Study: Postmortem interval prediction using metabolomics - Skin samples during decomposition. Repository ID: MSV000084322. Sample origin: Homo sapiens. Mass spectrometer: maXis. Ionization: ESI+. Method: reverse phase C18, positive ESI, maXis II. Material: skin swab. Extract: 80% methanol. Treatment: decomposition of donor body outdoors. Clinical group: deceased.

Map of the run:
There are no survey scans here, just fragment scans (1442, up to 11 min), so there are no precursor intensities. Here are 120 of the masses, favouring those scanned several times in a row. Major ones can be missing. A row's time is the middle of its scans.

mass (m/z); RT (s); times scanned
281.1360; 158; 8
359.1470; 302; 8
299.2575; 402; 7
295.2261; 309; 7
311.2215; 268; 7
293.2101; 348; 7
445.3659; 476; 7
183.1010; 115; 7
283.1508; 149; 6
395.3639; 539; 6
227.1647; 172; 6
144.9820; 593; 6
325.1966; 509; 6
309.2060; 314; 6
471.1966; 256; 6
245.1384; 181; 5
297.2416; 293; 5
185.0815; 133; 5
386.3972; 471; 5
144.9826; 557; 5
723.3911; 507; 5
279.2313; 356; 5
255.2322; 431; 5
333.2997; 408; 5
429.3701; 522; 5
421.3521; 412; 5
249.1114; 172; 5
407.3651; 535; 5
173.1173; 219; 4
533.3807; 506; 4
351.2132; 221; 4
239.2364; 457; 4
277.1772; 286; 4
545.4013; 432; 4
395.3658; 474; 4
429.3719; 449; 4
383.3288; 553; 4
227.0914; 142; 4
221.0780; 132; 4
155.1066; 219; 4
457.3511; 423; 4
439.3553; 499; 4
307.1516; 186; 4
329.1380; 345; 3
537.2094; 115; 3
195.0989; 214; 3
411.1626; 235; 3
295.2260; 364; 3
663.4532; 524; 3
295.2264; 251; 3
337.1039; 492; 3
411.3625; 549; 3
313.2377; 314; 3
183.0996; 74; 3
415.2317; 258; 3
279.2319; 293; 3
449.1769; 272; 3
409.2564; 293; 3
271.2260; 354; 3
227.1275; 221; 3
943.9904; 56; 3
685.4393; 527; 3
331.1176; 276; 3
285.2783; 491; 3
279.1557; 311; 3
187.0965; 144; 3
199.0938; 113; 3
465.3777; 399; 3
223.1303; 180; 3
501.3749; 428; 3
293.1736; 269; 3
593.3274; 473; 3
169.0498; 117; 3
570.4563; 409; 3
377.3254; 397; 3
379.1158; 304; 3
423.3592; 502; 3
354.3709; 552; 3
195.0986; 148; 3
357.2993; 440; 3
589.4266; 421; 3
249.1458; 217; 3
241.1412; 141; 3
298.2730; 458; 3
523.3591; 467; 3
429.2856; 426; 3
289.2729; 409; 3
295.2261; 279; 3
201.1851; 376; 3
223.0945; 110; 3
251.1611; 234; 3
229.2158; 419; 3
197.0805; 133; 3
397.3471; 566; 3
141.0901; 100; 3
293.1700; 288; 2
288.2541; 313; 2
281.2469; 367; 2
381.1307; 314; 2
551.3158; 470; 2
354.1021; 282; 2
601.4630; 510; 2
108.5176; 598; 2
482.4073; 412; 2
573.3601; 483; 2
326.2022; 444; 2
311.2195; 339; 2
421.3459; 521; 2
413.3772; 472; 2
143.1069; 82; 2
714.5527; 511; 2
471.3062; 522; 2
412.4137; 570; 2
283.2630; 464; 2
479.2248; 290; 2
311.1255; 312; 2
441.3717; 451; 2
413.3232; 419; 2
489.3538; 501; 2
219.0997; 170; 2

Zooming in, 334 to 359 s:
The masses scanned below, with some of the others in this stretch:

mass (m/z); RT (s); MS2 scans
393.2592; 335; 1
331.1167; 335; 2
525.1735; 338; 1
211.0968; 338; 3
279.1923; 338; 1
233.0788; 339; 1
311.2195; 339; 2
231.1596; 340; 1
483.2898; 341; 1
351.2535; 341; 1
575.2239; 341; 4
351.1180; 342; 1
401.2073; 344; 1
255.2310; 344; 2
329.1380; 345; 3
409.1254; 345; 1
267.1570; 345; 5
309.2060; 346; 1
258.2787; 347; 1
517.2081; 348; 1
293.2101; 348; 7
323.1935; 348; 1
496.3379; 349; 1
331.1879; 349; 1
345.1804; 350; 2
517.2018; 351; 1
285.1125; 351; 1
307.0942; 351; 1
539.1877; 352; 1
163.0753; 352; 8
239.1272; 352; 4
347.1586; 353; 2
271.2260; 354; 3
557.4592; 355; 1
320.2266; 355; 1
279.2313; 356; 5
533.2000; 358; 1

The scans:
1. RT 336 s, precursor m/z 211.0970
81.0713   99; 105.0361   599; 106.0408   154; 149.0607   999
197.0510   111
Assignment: Likely 2-(2-Hydroxyethoxy)ethyl benzoate, O=C(OCCOCCO)c1ccccc1 (C11H14O4, [M+H]+). (p = 0.75). Class: Benzene and substituted derivatives.
Ranked candidates for C11H14O4 [M+H]+: 2-(2-Hydroxyethoxy)ethyl benzoate, O=C(OCCOCCO)c1ccccc1 75%; none of these 25%
Peaks: 81.0713 C6H9+ loss of C5H6O4; 149.0607 C9H9O2+ loss of C2H6O2

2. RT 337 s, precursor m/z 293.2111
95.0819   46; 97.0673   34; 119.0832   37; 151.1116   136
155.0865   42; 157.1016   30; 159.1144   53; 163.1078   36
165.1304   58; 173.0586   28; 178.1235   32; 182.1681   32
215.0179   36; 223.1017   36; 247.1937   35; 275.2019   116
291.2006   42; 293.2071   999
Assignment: Precursor loses H2O to 275.2019.

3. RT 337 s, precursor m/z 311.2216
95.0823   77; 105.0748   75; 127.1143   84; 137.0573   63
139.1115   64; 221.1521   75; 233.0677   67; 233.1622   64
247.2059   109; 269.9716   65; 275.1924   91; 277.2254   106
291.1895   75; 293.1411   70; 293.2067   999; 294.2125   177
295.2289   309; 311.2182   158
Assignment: C18H31O4+; most likely C18H30O4 as [M+H]+. No structure assigned.

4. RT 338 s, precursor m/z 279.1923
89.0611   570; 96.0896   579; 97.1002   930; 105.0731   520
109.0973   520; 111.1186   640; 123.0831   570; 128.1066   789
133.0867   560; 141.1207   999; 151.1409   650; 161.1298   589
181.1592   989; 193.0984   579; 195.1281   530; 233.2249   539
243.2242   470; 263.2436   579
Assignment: Fragments with one fitting formula: 111.1186 C8H15+, 97.1002 C7H13+, 89.0611 C4H9O2+.

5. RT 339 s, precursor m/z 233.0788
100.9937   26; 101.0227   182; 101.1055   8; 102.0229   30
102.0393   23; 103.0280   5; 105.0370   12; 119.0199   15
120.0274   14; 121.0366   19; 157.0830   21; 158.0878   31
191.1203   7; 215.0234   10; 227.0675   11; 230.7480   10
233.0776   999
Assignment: Likely 2-(2-Hydroxyethoxy)ethyl benzoate, O=C(OCCOCCO)c1ccccc1 (C11H14O4, [M+Na]+). (p = 0.71) Class: Benzene and substituted derivatives. This ion alone may not settle the call.

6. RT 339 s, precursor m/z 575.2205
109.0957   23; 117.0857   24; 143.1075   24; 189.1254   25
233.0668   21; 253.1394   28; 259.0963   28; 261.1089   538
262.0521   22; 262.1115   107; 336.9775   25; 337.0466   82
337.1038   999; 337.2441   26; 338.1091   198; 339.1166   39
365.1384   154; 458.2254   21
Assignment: Tentative composition C31H36NaO9+. (p = 0.60).
Peaks: 261.1089 C13H18NaO4+

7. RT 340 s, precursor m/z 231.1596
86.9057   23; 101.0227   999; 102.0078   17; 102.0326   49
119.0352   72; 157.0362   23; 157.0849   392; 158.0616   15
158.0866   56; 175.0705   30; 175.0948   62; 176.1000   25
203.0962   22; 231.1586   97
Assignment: Likely Dibutyl succinate, CCCCOC(=O)CCC(=O)OCCCC (C12H22O4, [M+H]+). (p = 0.81). Class: Fatty Acyls.
Ranked candidates for C12H22O4 [M+H]+: Dibutyl succinate, CCCCOC(=O)CCC(=O)OCCCC 81%; none of these 19%
Peaks: 101.0227 C4H5O3+ loss of C8H18O; 119.0352 C4H7O4+ loss of C8H16; 157.0849 C8H13O3+ loss of C4H10O; 175.0948 C8H15O4+ loss of C4H8; 231.1586 precursor

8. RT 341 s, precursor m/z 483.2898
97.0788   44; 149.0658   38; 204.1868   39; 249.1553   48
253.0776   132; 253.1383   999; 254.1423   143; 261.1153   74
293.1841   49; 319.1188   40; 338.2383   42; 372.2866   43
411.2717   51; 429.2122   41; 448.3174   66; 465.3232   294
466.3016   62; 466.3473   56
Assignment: Tentative composition C24H44NaO8+. A better scan would help confirm this. Much of the strong signal is not assigned to this ion.

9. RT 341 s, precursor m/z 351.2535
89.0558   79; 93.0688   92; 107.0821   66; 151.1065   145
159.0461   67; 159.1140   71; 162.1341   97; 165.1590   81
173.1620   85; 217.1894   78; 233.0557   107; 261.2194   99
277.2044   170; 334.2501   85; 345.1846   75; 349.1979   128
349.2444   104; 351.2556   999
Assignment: Tentative composition C21H35O4+. A better scan would help confirm this.

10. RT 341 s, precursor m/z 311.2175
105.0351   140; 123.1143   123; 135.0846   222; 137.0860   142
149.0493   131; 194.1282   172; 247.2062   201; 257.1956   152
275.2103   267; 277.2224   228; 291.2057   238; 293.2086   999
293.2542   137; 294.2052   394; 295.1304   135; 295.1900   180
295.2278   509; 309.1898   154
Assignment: Tentative composition C18H31O4+. A better scan would help confirm this. Much of the strong signal is not assigned to this ion.

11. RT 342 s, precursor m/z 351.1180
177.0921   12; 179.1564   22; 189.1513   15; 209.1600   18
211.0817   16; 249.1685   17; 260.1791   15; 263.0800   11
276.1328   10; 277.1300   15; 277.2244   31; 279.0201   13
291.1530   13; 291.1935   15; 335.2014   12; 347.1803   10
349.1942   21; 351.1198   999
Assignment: Tentative composition C19H20NaO5+. This ion alone may not settle the call.

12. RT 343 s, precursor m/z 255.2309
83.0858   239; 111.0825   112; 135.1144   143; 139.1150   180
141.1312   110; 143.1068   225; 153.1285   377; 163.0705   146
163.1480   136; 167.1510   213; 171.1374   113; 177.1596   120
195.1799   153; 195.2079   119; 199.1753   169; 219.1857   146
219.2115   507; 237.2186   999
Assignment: Ion formula C16H31O2+; adduct and structure open.

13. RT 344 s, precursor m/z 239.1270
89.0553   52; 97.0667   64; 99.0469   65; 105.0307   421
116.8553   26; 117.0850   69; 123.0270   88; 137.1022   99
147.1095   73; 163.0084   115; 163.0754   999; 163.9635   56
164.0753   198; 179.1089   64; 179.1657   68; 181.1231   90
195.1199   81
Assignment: C13H19O4+; most likely C13H18O4 as [M+H]+. No structure assigned. (p = 0.92). Class: Benzene and substituted derivatives. A better scan would help confirm this.
Peaks: 97.0667 C6H9O+ loss of C7H10O3; 163.0754 C10H11O2+ loss of C3H8O2; 181.1231 C11H17O2+ loss of C2H2O2

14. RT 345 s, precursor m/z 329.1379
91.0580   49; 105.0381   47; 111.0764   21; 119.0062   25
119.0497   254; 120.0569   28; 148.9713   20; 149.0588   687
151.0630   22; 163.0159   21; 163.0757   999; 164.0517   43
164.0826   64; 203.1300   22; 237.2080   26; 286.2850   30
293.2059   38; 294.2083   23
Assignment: Tentatively 2-(2-benzoyloxyethoxy)ethyl 4-methylbenzoate, Cc1ccc(C(=O)OCCOCCOC(=O)c2ccccc2)cc1 (C19H20O5, [M+H]+). (p = 0.59). Class: Benzene and substituted derivatives.
Ranked candidates for C19H20O5 [M+H]+: 2-(2-benzoyloxyethoxy)ethyl 4-methylbenzoate, Cc1ccc(C(=O)OCCOCCOC(=O)c2ccccc2)cc1 59%; none of these 41%
Peaks: 119.0497 C8H7O+; 149.0588 C9H9O2+ loss of C10H12O3; 163.0757 C10H11O2+ loss of C9H10O3

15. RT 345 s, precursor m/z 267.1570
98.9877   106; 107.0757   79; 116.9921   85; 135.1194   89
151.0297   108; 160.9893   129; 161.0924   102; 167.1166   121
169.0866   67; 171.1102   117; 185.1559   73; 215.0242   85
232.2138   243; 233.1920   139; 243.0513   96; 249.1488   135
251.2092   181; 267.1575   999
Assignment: Tentative composition C15H23O4+. A better scan would help confirm this.

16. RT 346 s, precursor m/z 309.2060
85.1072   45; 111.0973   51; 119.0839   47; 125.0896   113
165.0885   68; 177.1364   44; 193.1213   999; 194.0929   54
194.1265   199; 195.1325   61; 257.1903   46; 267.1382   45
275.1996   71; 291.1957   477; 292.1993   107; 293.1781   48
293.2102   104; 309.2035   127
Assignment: Tentatively the lipid FA 18:4;O2 (C18H28O4, [M+H]+). (p = 0.52).
Peaks: 119.0839 C9H11+ loss of C9H18O4; 193.1213 C12H17O2+ loss of C6H12O2; 291.1957 C18H27O3+ loss of H2O; 293.1781 C17H25O4+ loss of CH4; 309.2035 precursor

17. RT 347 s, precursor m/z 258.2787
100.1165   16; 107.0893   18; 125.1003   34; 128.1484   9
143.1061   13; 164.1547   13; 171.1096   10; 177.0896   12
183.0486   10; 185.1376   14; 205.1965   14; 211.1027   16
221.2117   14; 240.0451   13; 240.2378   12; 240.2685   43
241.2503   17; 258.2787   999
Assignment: Tentative composition C16H36NO+.

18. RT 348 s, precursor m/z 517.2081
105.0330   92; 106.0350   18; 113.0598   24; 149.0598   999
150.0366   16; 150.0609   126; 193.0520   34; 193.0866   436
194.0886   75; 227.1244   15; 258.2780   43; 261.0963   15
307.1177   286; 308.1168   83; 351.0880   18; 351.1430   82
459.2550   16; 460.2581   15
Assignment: Tentative composition C27H33O10+. (p = 0.90). Class: Benzene and substituted derivatives.
Ranked candidates for C27H32O10 [M+H]+: O=C(CCCC(=O)OCCOCCOC(=O)c1ccccc1)OCCOCCOC(=O)c1ccccc1 (in silico) 15%; CC(C)(C(=O)OCCOCCOC(=O)c1ccccc1)C(=O)OCCOCCOC(=O)c1ccccc1 (in silico) 3%; none of these 82%
Peaks: 105.0330 C7H5O+; 149.0598 C9H9O2+; 193.0866 C11H13O3+; 307.1177 C16H19O6+; 351.1430 C18H23O7+ loss of C9H10O3

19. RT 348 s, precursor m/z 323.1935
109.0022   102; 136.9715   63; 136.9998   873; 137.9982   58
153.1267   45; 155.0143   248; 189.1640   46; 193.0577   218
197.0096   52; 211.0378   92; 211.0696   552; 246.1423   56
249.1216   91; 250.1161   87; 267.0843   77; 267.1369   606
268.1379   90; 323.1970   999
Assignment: Tentatively butyl 3-dibutoxyphosphorylpropanoate, CCCCOC(=O)CCP(=O)(OCCCC)OCCCC (C15H31O5P, [M+H]+). A better scan would help confirm this. (p = 0.56).
Ranked candidates for C15H31O5P [M+H]+: butyl 3-dibutoxyphosphorylpropanoate, CCCCOC(=O)CCP(=O)(OCCCC)OCCCC 56%; none of these 44%
Peaks: 136.9998 C3H6O4P+ loss of C12H26O; 153.1267 C10H17O+; 189.1640 C14H21+; 267.1369 C11H24O5P+ loss of C4H8; 323.1970 precursor

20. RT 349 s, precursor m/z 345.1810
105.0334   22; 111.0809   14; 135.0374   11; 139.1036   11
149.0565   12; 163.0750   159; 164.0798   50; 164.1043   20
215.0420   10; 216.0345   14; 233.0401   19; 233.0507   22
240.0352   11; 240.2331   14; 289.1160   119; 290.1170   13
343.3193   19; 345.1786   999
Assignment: Tentative composition C19H25N2O4+. (p = 0.57).
Peaks: 105.0334 C7H5O+; 111.0809 C7H11O+; 149.0565 C4H9N2O4+ loss of C15H16; 163.0750 C10H11O2+ loss of C9H14N2O2; 289.1160 C15H17N2O4+ loss of C4H8; 345.1786 precursor

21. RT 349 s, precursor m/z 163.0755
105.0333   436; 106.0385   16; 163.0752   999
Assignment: Ion formula C10H11O2+; adduct and structure open. Possibly formed in the source. (p = 1.00).
Peaks: 105.0333 C7H5O+ loss of C3H6O; 163.0752 precursor

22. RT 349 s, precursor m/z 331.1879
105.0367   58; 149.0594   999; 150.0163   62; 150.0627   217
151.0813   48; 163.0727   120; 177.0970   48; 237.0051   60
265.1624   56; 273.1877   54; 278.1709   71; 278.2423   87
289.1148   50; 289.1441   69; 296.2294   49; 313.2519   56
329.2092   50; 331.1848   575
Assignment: Comes out with scan 16, and the two masses fit one molecule, C18H28O4, as [M+H]+ there and [M+Na]+ here. Tentatively the lipid FA 18:4;O2 (C18H28O4, [M+Na]+). This ion alone may not settle the call. (p = 0.52).
Peaks: 149.0594 C9H9O2+ loss of C9H19NaO2; 163.0727 C8H12NaO2+ loss of C10H16O2; 273.1877 C18H25O2+; 289.1441 C15H22NaO4+ loss of C3H6; 331.1848 precursor

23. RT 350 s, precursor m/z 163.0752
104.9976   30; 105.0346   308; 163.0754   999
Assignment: Ion formula C10H11O2+; adduct and structure open. Possibly formed in the source. (p = 1.00).
Peaks: 105.0346 C7H5O+ loss of C3H6O; 163.0754 precursor

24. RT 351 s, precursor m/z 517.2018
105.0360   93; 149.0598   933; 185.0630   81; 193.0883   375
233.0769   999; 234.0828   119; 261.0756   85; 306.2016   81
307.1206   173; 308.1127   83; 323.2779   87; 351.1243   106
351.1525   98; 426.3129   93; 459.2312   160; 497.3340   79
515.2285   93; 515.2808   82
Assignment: Tentative composition C27H33O10+. A better scan would help confirm this.

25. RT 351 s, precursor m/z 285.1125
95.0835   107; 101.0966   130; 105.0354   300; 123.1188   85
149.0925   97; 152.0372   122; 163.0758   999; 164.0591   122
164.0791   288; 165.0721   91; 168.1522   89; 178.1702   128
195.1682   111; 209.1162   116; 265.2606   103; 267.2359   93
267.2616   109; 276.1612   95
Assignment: C17H17O4+; most likely C17H16O4 as [M+H]+. No structure assigned.

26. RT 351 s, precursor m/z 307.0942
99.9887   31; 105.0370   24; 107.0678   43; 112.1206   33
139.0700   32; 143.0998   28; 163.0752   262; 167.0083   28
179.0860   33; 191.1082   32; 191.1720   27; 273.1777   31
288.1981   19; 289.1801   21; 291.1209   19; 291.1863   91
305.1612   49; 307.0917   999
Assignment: Elutes with scan 25, and together they fit one molecule, C17H16O4, as [M+H]+ there and [M+Na]+ here. So this ion is probably C17H16NaO4+.

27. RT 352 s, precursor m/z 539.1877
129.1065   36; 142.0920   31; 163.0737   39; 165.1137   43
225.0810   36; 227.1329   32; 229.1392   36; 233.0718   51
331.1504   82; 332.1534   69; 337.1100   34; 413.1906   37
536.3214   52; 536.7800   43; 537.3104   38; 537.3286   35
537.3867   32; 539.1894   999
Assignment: Tentative composition C27H32NaO10+. This ion alone may not settle the call.

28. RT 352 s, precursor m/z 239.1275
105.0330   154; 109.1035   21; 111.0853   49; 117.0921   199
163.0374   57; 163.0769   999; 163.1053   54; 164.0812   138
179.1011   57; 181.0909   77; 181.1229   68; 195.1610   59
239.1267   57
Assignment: C13H19O4+; most likely C13H18O4 as [M+H]+. No structure assigned. (p = 0.96). Class: Benzene and substituted derivatives.
Peaks: 105.0330 C7H5O+ loss of C6H14O3; 117.0921 C6H13O2+ loss of C7H6O2; 163.0769 C10H11O2+ loss of C3H8O2; 181.1229 C11H17O2+ loss of C2H2O2; 239.1267 precursor

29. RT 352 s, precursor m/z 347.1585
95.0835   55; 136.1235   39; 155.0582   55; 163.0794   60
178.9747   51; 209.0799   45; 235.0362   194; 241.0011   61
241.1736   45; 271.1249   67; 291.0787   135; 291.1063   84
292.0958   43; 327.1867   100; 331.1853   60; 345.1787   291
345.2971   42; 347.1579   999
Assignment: Tentative composition C14H29NaO6P+. This ion alone may not settle the call.

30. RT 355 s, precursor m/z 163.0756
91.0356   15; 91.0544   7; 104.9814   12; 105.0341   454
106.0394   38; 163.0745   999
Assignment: Ion formula C10H11O2+; adduct and structure open. Possibly formed in the source. (p = 1.00).
Peaks: 105.0341 C7H5O+ loss of C3H6O; 163.0745 precursor

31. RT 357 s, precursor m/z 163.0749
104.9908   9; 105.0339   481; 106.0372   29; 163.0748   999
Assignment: Ion formula C10H11O2+; adduct and structure open. Possibly formed in the source. (p = 0.95).
Peaks: 105.0339 C7H5O+ loss of C3H6O; 163.0748 precursor

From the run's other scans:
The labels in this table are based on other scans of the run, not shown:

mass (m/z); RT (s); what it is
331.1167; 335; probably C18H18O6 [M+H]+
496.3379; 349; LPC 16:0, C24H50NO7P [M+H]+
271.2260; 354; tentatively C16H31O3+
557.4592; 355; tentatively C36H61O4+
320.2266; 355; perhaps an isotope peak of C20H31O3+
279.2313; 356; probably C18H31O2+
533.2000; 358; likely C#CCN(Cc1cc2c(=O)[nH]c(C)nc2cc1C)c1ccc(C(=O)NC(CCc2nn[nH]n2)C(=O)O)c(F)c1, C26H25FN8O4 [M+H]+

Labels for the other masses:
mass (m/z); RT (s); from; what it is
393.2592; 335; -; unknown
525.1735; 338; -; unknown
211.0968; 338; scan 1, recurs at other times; likely 2-(2-Hydroxyethoxy)ethyl benzoate, C11H14O4 [M+H]+, usually a lab contaminant (perhaps background, or a peak's tail)
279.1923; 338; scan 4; unknown
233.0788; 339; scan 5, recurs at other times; likely 2-(2-Hydroxyethoxy)ethyl benzoate, C11H14O4 [M+Na]+, usually a lab contaminant (perhaps background, or a peak's tail)
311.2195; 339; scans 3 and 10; probably C18H30O4 [M+H]+
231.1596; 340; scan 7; likely Dibutyl succinate, C12H22O4 [M+H]+, usually a lab contaminant
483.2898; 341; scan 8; tentatively C24H44NaO8+ (the spectrum may be mixed)
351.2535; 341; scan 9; tentatively C21H35O4+
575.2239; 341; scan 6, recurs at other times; tentatively C31H36NaO9+ (perhaps background, or a peak's tail)
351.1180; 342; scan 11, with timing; probably [M+Na]+ of the molecule that gives 329.1380 (tentatively 2-(2-benzoyloxyethoxy)ethyl 4-methylbenzoate), usually a lab contaminant
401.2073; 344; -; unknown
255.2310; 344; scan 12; probably C16H31O2+
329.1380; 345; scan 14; tentatively 2-(2-benzoyloxyethoxy)ethyl 4-methylbenzoate, C19H20O5 [M+H]+, usually a lab contaminant
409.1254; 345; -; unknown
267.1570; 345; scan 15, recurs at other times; tentatively C15H23O4+ (perhaps background, or a peak's tail)
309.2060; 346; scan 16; tentatively FA 18:4;O2, C18H28O4 [M+H]+
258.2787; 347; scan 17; tentatively C16H36NO+
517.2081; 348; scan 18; tentatively C27H33O10+
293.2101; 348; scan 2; unknown
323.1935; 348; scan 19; tentatively butyl 3-dibutoxyphosphorylpropanoate, C15H31O5P [M+H]+, usually a lab contaminant
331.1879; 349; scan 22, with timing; probably [M+Na]+ of the molecule that gives 309.2060 (tentatively FA 18:4;O2)
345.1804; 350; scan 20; tentatively C19H25N2O4+
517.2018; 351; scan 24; tentatively C27H33O10+
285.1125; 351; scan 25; probably C17H16O4 [M+H]+
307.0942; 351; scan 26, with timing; probably [M+Na]+ of the molecule that gives 285.1125 (C17H16O4)
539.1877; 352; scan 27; tentatively C27H32NaO10+
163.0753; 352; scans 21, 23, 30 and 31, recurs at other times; C10H11O2+ (perhaps background, or a peak's tail)
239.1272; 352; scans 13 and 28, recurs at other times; probably C13H18O4 [M+H]+ (perhaps background, or a peak's tail)
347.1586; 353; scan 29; tentatively C14H29NaO6P+

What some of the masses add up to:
- At 345 s, 2 masses probably come from one molecule, tentatively 2-(2-benzoyloxyethoxy)ethyl 4-methylbenzoate (C19H20O5), usually a lab contaminant: 329.1380 [M+H]+ and 351.1180 [M+Na]+.
- At 346 s, 2 masses probably come from one molecule, tentatively FA 18:4;O2 (C18H28O4): 309.2060 [M+H]+ and 331.1879 [M+Na]+.
- At 351 s, 2 masses probably come from one molecule, C17H16O4: 285.1125 [M+H]+ and 307.0942 [M+Na]+.